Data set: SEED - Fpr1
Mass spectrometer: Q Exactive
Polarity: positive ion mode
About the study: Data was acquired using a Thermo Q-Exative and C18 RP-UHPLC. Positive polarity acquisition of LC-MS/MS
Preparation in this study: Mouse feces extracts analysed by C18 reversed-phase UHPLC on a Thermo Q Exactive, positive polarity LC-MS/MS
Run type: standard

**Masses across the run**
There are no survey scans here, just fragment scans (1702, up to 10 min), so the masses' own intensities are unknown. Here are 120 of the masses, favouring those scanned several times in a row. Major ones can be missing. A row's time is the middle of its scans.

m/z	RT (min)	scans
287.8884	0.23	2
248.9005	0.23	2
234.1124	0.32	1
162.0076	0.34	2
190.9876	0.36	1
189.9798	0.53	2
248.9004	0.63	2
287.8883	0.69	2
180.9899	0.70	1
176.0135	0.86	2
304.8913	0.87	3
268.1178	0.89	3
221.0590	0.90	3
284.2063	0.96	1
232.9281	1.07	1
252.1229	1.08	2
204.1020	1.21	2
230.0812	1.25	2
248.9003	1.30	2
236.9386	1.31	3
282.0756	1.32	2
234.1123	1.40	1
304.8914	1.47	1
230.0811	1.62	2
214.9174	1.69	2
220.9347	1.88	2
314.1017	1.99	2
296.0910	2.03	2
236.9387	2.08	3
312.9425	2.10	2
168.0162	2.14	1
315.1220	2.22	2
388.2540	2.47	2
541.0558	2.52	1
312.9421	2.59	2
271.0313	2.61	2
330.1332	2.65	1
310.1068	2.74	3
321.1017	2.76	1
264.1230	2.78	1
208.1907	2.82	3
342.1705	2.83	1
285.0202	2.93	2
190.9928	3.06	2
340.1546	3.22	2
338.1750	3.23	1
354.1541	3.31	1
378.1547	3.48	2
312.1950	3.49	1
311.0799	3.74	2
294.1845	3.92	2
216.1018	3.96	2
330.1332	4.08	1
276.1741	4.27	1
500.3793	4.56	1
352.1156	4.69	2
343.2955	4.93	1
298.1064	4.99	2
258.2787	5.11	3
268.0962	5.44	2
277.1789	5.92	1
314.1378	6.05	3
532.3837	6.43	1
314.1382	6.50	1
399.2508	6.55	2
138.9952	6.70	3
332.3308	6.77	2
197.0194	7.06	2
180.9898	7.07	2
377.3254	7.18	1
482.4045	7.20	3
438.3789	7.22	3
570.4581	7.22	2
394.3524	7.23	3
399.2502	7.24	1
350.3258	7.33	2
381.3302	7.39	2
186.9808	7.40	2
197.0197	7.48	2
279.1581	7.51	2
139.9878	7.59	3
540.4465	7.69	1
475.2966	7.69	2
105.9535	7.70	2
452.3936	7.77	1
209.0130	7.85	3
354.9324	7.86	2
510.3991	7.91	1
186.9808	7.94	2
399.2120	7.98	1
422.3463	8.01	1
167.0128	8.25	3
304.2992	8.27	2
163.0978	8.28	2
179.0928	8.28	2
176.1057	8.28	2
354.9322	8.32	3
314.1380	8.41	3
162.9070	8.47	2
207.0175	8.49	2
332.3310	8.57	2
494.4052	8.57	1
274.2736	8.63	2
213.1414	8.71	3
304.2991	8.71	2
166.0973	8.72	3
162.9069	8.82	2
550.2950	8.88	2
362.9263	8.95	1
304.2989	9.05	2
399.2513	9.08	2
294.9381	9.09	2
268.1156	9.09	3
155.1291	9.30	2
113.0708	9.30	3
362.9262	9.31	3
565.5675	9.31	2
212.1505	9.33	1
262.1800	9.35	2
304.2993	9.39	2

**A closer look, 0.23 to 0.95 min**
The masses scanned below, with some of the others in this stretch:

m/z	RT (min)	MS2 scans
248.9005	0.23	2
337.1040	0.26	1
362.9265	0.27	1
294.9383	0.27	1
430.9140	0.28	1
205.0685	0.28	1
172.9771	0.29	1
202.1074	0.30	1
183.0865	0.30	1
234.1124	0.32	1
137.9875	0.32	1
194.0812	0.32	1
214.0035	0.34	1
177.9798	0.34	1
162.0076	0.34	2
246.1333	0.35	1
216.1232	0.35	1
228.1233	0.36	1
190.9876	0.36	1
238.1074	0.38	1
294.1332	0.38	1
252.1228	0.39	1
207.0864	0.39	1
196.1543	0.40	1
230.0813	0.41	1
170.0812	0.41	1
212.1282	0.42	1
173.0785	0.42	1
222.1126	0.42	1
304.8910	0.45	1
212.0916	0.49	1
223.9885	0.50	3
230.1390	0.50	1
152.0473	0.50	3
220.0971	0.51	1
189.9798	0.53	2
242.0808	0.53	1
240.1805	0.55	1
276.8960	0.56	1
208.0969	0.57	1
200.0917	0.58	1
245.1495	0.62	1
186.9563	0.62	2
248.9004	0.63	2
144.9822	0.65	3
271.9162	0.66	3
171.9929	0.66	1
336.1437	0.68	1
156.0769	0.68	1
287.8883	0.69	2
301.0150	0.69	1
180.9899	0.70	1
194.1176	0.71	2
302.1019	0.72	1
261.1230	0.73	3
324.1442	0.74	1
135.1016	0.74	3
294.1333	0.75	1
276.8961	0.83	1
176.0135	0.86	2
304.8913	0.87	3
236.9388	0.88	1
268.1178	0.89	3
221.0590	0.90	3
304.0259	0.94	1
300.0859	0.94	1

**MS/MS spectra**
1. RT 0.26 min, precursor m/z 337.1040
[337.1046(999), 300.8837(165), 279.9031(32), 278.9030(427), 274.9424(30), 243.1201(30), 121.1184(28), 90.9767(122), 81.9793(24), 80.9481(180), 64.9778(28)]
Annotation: Tentative composition C18H18NaO5+. Another ion of the same compound would help confirm this.

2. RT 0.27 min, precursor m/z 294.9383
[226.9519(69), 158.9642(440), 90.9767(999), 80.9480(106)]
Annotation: Reads as salt cluster ion.

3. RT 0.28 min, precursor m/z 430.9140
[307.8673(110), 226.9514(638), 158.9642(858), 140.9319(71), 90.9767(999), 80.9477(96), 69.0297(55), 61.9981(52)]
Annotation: Reads as salt cluster ion.

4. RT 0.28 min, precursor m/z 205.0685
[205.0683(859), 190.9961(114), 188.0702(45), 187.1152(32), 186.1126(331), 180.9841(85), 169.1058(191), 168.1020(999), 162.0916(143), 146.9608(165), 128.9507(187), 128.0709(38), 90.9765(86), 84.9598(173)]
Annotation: Composition C6H14NaO6+; not identified further. Another ion of the same compound would help confirm this. Some main peaks are unassigned, so the spectrum may be mixed.

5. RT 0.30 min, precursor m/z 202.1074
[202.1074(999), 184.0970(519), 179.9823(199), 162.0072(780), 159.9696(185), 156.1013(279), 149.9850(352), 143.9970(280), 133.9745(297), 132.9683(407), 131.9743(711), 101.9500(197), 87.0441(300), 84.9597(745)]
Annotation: Likely formula C9H15NO4 ([M+H]+, ion C9H16NO4+). Some main peaks are unassigned, so the spectrum may be mixed.

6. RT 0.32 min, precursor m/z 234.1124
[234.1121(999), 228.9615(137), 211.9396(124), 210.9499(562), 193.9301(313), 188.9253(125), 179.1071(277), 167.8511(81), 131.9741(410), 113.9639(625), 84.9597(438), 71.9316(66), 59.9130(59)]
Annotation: Tentative composition C13H16NO3+. Another ion of the same compound would help confirm this. Some main peaks are unassigned, so the spectrum may be mixed.

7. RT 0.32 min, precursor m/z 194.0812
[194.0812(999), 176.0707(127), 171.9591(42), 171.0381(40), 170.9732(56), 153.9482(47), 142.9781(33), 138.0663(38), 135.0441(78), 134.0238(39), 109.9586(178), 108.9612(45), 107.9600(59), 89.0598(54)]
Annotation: Likely formula C10H11NO3 ([M+H]+, ion C10H12NO3+).

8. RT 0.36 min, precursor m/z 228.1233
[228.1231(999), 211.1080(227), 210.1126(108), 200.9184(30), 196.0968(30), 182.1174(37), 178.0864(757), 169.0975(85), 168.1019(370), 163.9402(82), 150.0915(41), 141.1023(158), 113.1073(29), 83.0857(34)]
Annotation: Likely formula C11H17NO4 ([M+H]+, ion C11H18NO4+).
Peaks: 83.0857 C6H11+; 150.0915 C9H12NO+; 168.1019 C9H14NO2+; 178.0864 C10H12NO2+; 182.1174 C10H16NO2+; 210.1126 C11H16NO3+; 228.1231 C11H18NO4+ precursor

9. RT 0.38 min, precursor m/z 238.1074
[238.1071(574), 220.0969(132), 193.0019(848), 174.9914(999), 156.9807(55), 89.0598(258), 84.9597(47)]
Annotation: Tentative composition C12H16NO4+. This scan alone may not settle the call. Some main peaks are unassigned, so the spectrum may be mixed.

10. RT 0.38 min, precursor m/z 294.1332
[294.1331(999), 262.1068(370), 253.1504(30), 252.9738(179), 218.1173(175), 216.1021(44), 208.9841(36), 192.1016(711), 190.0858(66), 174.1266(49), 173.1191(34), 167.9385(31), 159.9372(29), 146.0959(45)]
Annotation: Losses from the precursor: CH4O to 262.1068. Ranked ion formulas (unconfirmed): C15H20NO5+, score 0.85. Assuming C15H20NO5+: assigned ions: 262.1068 C14H16NO4+, 218.1173 C13H16NO2+, 216.1021 C13H14NO2+, 192.1016 C11H14NO2+, 190.0858 C11H12NO2+, 174.1266 C12H16N+, 146.0959 C10H12N+. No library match.

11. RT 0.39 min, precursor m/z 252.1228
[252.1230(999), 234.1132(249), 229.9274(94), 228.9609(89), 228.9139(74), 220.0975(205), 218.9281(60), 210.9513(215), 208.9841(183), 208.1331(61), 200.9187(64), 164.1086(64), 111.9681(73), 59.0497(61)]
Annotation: Likely formula C13H17NO4 ([M+H]+, ion C13H18NO4+).

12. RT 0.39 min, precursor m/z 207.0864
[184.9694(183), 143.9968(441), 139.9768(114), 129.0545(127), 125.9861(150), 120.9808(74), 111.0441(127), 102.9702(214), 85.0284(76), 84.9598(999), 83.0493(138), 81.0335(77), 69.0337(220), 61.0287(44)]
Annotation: Tentative composition C8H15O6+. This spectrum alone may not be enough to confirm it. Some main peaks are unassigned, so the spectrum may be mixed.

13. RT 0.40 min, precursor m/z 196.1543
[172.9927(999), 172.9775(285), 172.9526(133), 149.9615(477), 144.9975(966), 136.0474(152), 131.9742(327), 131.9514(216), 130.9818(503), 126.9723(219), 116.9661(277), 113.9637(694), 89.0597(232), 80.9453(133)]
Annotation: Tentative composition C8H22NO4+. This spectrum alone may not be enough to confirm it. Some main peaks are unassigned, so the spectrum may be mixed.

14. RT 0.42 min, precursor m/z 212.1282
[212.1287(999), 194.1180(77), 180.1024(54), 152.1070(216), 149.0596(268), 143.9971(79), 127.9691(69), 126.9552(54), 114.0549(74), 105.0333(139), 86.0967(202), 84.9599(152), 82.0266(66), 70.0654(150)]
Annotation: Composition C11H18NO3+; not identified further.
Chance of each structure for C11H17NO3 [M+H]+: Dioxethedrin, CCNC(C)C(O)c1ccc(O)c(O)c1, p=0.24; not listed, p=0.76
Peaks: 70.0654 C4H8N+; 86.0967 C5H12N+; 105.0333 C7H5O+; 114.0549 C5H8NO2+; 149.0596 C9H9O2+; 152.1070 C9H14NO+; 180.1024 C10H14NO2+; 194.1180 C11H16NO2+; 212.1287 C11H18NO3+ precursor

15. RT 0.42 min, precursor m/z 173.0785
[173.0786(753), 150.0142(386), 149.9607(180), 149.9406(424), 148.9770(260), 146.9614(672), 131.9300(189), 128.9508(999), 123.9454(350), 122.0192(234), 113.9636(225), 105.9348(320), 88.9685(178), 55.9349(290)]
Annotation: Reads as inorganic or metal-containing ion.

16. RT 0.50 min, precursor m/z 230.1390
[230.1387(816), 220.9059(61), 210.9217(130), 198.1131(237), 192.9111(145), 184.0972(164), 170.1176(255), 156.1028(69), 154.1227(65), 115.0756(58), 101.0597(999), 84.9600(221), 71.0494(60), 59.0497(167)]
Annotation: Likely formula C11H19NO4 ([M+H]+, ion C11H20NO4+).
Peaks: 59.0497 C3H7O+; 71.0494 C4H7O+; 101.0597 C5H9O2+; 115.0756 C6H11O2+; 154.1227 C9H16NO+; 156.1028 C8H14NO2+; 170.1176 C9H16NO2+; 184.0972 C9H14NO3+; 198.1131 C10H16NO3+; 230.1387 C11H20NO4+ precursor

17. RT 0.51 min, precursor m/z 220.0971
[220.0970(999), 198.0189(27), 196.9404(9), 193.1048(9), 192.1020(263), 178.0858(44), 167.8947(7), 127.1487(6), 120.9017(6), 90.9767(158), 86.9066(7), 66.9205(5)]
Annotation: Tentative composition C12H14NO3+. Another ion of the same compound would help confirm this.
Peaks: 178.0858 C10H12NO2+; 192.1020 C11H14NO2+; 220.0970 C12H14NO3+ precursor

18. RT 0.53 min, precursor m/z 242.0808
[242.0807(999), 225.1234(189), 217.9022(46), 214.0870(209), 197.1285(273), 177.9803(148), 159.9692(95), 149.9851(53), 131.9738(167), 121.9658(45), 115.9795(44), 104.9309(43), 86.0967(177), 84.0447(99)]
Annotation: Losses from the precursor: CO to 214.0870. No confident formula. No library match.

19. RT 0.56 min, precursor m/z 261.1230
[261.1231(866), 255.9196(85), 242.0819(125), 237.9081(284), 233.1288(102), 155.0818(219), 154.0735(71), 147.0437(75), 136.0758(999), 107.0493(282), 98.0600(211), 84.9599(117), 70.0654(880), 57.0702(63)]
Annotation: cyclo(tyrosyl-prolyl), C14H16N2O3, [M+H]+, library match (level 2). SMILES C(c1ccc(O)cc1)C1N=C(O)C2CCCN2C1=O.
Peaks: 70.0654 C4H8N+ pyrrolinium (proline/pyrrolidine immonium); 98.0600 C5H8NO+; 107.0493 C7H7O+ hydroxybenzyl; 136.0758 C8H10NO+ tyrosine immonium; 147.0437 C9H7O2+; 155.0818 C7H11N2O2+; 233.1288 C13H17N2O2+; 261.1231 C14H17N2O3+ precursor

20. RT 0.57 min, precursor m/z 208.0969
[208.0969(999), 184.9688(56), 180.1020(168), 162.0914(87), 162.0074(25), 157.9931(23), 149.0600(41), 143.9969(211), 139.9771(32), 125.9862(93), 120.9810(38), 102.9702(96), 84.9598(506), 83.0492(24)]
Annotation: Tentative composition C11H14NO3+. Another ion of the same compound would help confirm this.

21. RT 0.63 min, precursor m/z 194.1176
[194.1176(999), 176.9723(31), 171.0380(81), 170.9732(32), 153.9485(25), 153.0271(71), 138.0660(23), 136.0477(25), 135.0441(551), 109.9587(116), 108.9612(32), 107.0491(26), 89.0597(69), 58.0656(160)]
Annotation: Likely formula C11H15NO2 ([M+H]+, ion C11H16NO2+).
Peaks: 58.0656 C3H8N+; 107.0491 C7H7O+; 135.0441 C8H7O2+; 194.1176 C11H16NO2+ precursor

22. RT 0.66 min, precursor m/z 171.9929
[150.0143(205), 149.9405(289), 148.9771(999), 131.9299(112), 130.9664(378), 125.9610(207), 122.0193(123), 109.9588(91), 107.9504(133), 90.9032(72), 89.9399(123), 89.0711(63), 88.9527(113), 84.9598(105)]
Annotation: Reads as inorganic or metal-containing ion.

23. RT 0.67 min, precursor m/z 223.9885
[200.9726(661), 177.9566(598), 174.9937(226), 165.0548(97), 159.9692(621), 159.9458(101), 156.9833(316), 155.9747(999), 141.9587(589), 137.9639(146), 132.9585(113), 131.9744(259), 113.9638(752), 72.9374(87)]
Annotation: Reads as inorganic or metal-containing ion.

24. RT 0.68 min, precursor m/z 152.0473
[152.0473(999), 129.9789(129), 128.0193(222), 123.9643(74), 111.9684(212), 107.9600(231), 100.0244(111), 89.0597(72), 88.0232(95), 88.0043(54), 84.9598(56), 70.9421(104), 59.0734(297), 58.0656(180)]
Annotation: No confident formula. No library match.

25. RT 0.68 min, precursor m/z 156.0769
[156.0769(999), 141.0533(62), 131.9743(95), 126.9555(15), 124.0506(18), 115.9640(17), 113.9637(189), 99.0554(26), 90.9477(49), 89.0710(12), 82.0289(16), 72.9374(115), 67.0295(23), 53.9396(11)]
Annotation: Likely formula C6H9N3O2 ([M+H]+, ion C6H10N3O2+).

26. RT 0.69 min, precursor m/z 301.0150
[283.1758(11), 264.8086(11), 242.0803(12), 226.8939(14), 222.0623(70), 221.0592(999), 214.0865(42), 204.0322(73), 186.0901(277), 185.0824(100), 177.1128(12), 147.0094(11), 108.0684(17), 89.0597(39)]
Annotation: Losses from the precursor: SO3 to 221.0592. Ranked ion formulas (unconfirmed): C10H10ClN4O3S+, score 0.21. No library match.

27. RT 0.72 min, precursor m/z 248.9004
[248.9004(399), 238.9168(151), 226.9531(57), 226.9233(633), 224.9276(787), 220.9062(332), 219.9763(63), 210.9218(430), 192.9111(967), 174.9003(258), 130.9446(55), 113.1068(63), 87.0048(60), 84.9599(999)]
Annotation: Reads as inorganic or metal-containing ion.

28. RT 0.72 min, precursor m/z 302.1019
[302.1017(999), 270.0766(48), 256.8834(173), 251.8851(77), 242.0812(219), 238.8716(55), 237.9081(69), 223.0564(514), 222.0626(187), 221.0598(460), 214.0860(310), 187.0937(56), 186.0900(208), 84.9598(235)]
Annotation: Tentative composition C16H16NO5+. Another ion of the same compound would help confirm this.

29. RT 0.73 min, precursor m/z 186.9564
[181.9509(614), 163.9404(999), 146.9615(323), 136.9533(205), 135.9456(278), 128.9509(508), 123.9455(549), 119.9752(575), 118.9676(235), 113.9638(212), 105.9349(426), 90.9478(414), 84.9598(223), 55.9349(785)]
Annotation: Reads as inorganic or metal-containing ion.

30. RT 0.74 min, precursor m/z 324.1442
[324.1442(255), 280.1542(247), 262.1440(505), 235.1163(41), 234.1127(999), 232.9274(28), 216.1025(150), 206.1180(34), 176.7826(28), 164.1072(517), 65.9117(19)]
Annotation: Tentative composition C16H22NO6+.
Peaks: 164.1072 C10H14NO+; 216.1025 C13H14NO2+; 234.1127 C13H16NO3+; 262.1440 C15H20NO3+; 280.1542 C15H22NO4+; 324.1442 C16H22NO6+ precursor

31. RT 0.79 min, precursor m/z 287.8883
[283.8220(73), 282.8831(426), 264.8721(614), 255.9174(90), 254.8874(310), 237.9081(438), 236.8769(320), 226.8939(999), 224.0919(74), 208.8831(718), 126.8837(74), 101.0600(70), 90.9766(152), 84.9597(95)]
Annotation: Reads as inorganic or metal-containing ion.

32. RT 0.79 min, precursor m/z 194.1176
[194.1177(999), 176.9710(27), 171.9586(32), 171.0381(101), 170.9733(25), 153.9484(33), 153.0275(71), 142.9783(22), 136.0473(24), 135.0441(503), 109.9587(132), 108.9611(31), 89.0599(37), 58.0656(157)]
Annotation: Tentative composition C11H16NO2+.
Chance of each structure for C11H16NO2 [M]+: (4-carboxyphenyl)methyl-trimethylazanium, C[N+](C)(C)Cc1ccc(C(=O)O)cc1, p=0.26; (3-carboxyphenyl)methyl-trimethylazanium, C[N+](C)(C)Cc1cccc(C(=O)O)c1, p=0.03; not listed, p=0.71
Peaks: 58.0656 C3H8N+; 135.0441 C8H7O2+; 194.1177 C11H16NO2+ precursor

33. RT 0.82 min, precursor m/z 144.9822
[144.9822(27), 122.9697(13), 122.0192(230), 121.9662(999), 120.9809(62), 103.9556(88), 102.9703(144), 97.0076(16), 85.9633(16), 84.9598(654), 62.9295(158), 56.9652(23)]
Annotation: Reads as inorganic or metal-containing ion.

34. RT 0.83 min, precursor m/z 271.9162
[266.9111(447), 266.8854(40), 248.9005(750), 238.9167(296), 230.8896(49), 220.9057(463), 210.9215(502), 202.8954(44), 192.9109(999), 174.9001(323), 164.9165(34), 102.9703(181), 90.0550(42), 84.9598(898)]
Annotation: Reads as inorganic or metal-containing ion.

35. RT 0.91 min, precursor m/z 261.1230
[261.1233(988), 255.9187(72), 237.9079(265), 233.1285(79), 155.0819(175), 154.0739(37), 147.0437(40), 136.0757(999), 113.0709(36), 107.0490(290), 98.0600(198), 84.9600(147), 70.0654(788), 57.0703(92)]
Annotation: C14H16N2O3, seen as [M+H]+. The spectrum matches cyclo(tyrosyl-prolyl), C1(=O)C(Cc2ccc(O)cc2)N=C(O)C2CCCN12 (MSI level 2).
Peaks: 70.0654 C4H8N+ pyrrolinium (proline/pyrrolidine immonium); 98.0600 C5H8NO+; 107.0490 C7H7O+ hydroxybenzyl; 113.0709 C5H9N2O+; 136.0757 C8H10NO+ tyrosine immonium; 147.0437 C9H7O2+; 155.0819 C7H11N2O2+; 233.1285 C13H17N2O2+; 261.1233 C14H17N2O3+ precursor

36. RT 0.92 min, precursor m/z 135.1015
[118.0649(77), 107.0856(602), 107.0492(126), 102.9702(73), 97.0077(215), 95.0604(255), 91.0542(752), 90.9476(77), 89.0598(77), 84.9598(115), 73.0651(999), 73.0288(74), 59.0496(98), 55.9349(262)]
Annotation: Likely formula C6H14O3 ([M+H]+, ion C6H15O3+). Some main peaks are unassigned, so the spectrum may be mixed.

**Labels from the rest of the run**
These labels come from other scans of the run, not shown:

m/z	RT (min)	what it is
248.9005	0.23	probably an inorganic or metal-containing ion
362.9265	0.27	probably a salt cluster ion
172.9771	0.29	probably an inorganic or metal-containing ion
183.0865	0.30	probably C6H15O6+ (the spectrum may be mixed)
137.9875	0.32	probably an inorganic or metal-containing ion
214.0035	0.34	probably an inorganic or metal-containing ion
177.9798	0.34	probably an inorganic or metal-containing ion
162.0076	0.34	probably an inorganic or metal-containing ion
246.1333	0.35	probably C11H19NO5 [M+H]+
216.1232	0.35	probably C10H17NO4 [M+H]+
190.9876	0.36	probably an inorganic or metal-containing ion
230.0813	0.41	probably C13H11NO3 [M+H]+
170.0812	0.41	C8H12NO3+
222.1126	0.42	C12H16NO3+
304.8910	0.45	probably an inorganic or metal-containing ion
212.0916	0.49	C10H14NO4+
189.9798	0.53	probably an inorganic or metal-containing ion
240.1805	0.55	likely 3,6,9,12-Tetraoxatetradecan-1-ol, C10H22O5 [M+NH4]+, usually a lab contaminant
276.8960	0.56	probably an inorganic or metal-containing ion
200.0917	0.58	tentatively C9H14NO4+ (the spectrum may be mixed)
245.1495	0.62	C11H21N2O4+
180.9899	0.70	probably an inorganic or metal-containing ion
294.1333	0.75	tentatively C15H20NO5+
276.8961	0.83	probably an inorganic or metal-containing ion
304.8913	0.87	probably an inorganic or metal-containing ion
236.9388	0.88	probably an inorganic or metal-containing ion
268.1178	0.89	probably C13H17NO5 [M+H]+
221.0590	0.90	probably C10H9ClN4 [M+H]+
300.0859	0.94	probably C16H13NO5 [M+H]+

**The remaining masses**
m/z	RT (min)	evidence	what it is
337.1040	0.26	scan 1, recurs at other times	tentatively C18H18NaO5+ (perhaps background, or a peak's tail)
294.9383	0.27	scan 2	probably a salt cluster ion
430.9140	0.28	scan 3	probably a salt cluster ion
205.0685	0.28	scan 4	probably C6H14NaO6+ (the spectrum may be mixed)
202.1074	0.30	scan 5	probably C9H15NO4 [M+H]+ (the spectrum may be mixed)
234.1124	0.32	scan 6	tentatively C13H16NO3+ (the spectrum may be mixed)
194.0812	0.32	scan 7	probably C10H11NO3 [M+H]+
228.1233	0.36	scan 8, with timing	probably [M+H-H2O]+ of the molecule that gives 246.1333 (C11H19NO5)
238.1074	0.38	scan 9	tentatively C12H16NO4+ (the spectrum may be mixed)
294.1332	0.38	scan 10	unlabelled
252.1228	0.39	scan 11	probably C13H17NO4 [M+H]+
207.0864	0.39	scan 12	tentatively C8H15O6+ (the spectrum may be mixed)
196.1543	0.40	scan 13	tentatively C8H22NO4+ (the spectrum may be mixed)
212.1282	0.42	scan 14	C11H18NO3+
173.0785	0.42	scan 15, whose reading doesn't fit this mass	unlabelled
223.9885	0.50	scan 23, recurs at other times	probably an inorganic or metal-containing ion (perhaps background, or a peak's tail)
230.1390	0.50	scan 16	probably C11H19NO4 [M+H]+
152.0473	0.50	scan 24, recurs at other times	unlabelled (perhaps background, or a peak's tail)
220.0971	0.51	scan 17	tentatively C12H14NO3+
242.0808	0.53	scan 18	unlabelled
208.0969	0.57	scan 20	tentatively C11H14NO3+
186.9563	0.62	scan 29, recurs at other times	probably an inorganic or metal-containing ion (perhaps background, or a peak's tail)
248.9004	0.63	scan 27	probably an inorganic or metal-containing ion
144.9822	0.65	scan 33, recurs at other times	probably an inorganic or metal-containing ion (perhaps background, or a peak's tail)
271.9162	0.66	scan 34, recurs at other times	probably an inorganic or metal-containing ion (perhaps background, or a peak's tail)
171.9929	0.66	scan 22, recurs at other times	probably an inorganic or metal-containing ion (perhaps background, or a peak's tail)
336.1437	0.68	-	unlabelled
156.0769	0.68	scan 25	probably C6H9N3O2 [M+H]+
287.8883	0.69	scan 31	probably an inorganic or metal-containing ion
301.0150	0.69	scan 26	unlabelled
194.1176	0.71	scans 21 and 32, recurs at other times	probably C11H15NO2 [M+H]+ (perhaps background, or a peak's tail)
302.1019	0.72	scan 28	tentatively C16H16NO5+
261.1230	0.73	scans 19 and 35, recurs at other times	putatively cyclo(tyrosyl-prolyl), C14H16N2O3 [M+H]+ (perhaps background, or a peak's tail)
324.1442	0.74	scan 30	tentatively C16H22NO6+
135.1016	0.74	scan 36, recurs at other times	probably C6H14O3 [M+H]+ (the spectrum may be mixed) (perhaps background, or a peak's tail)
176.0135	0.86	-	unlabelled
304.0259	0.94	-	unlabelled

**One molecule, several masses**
- At 0.35 min, 2 masses probably come from one molecule, C11H19NO5: 246.1333 [M+H]+ and 228.1233 [M+H-H2O]+.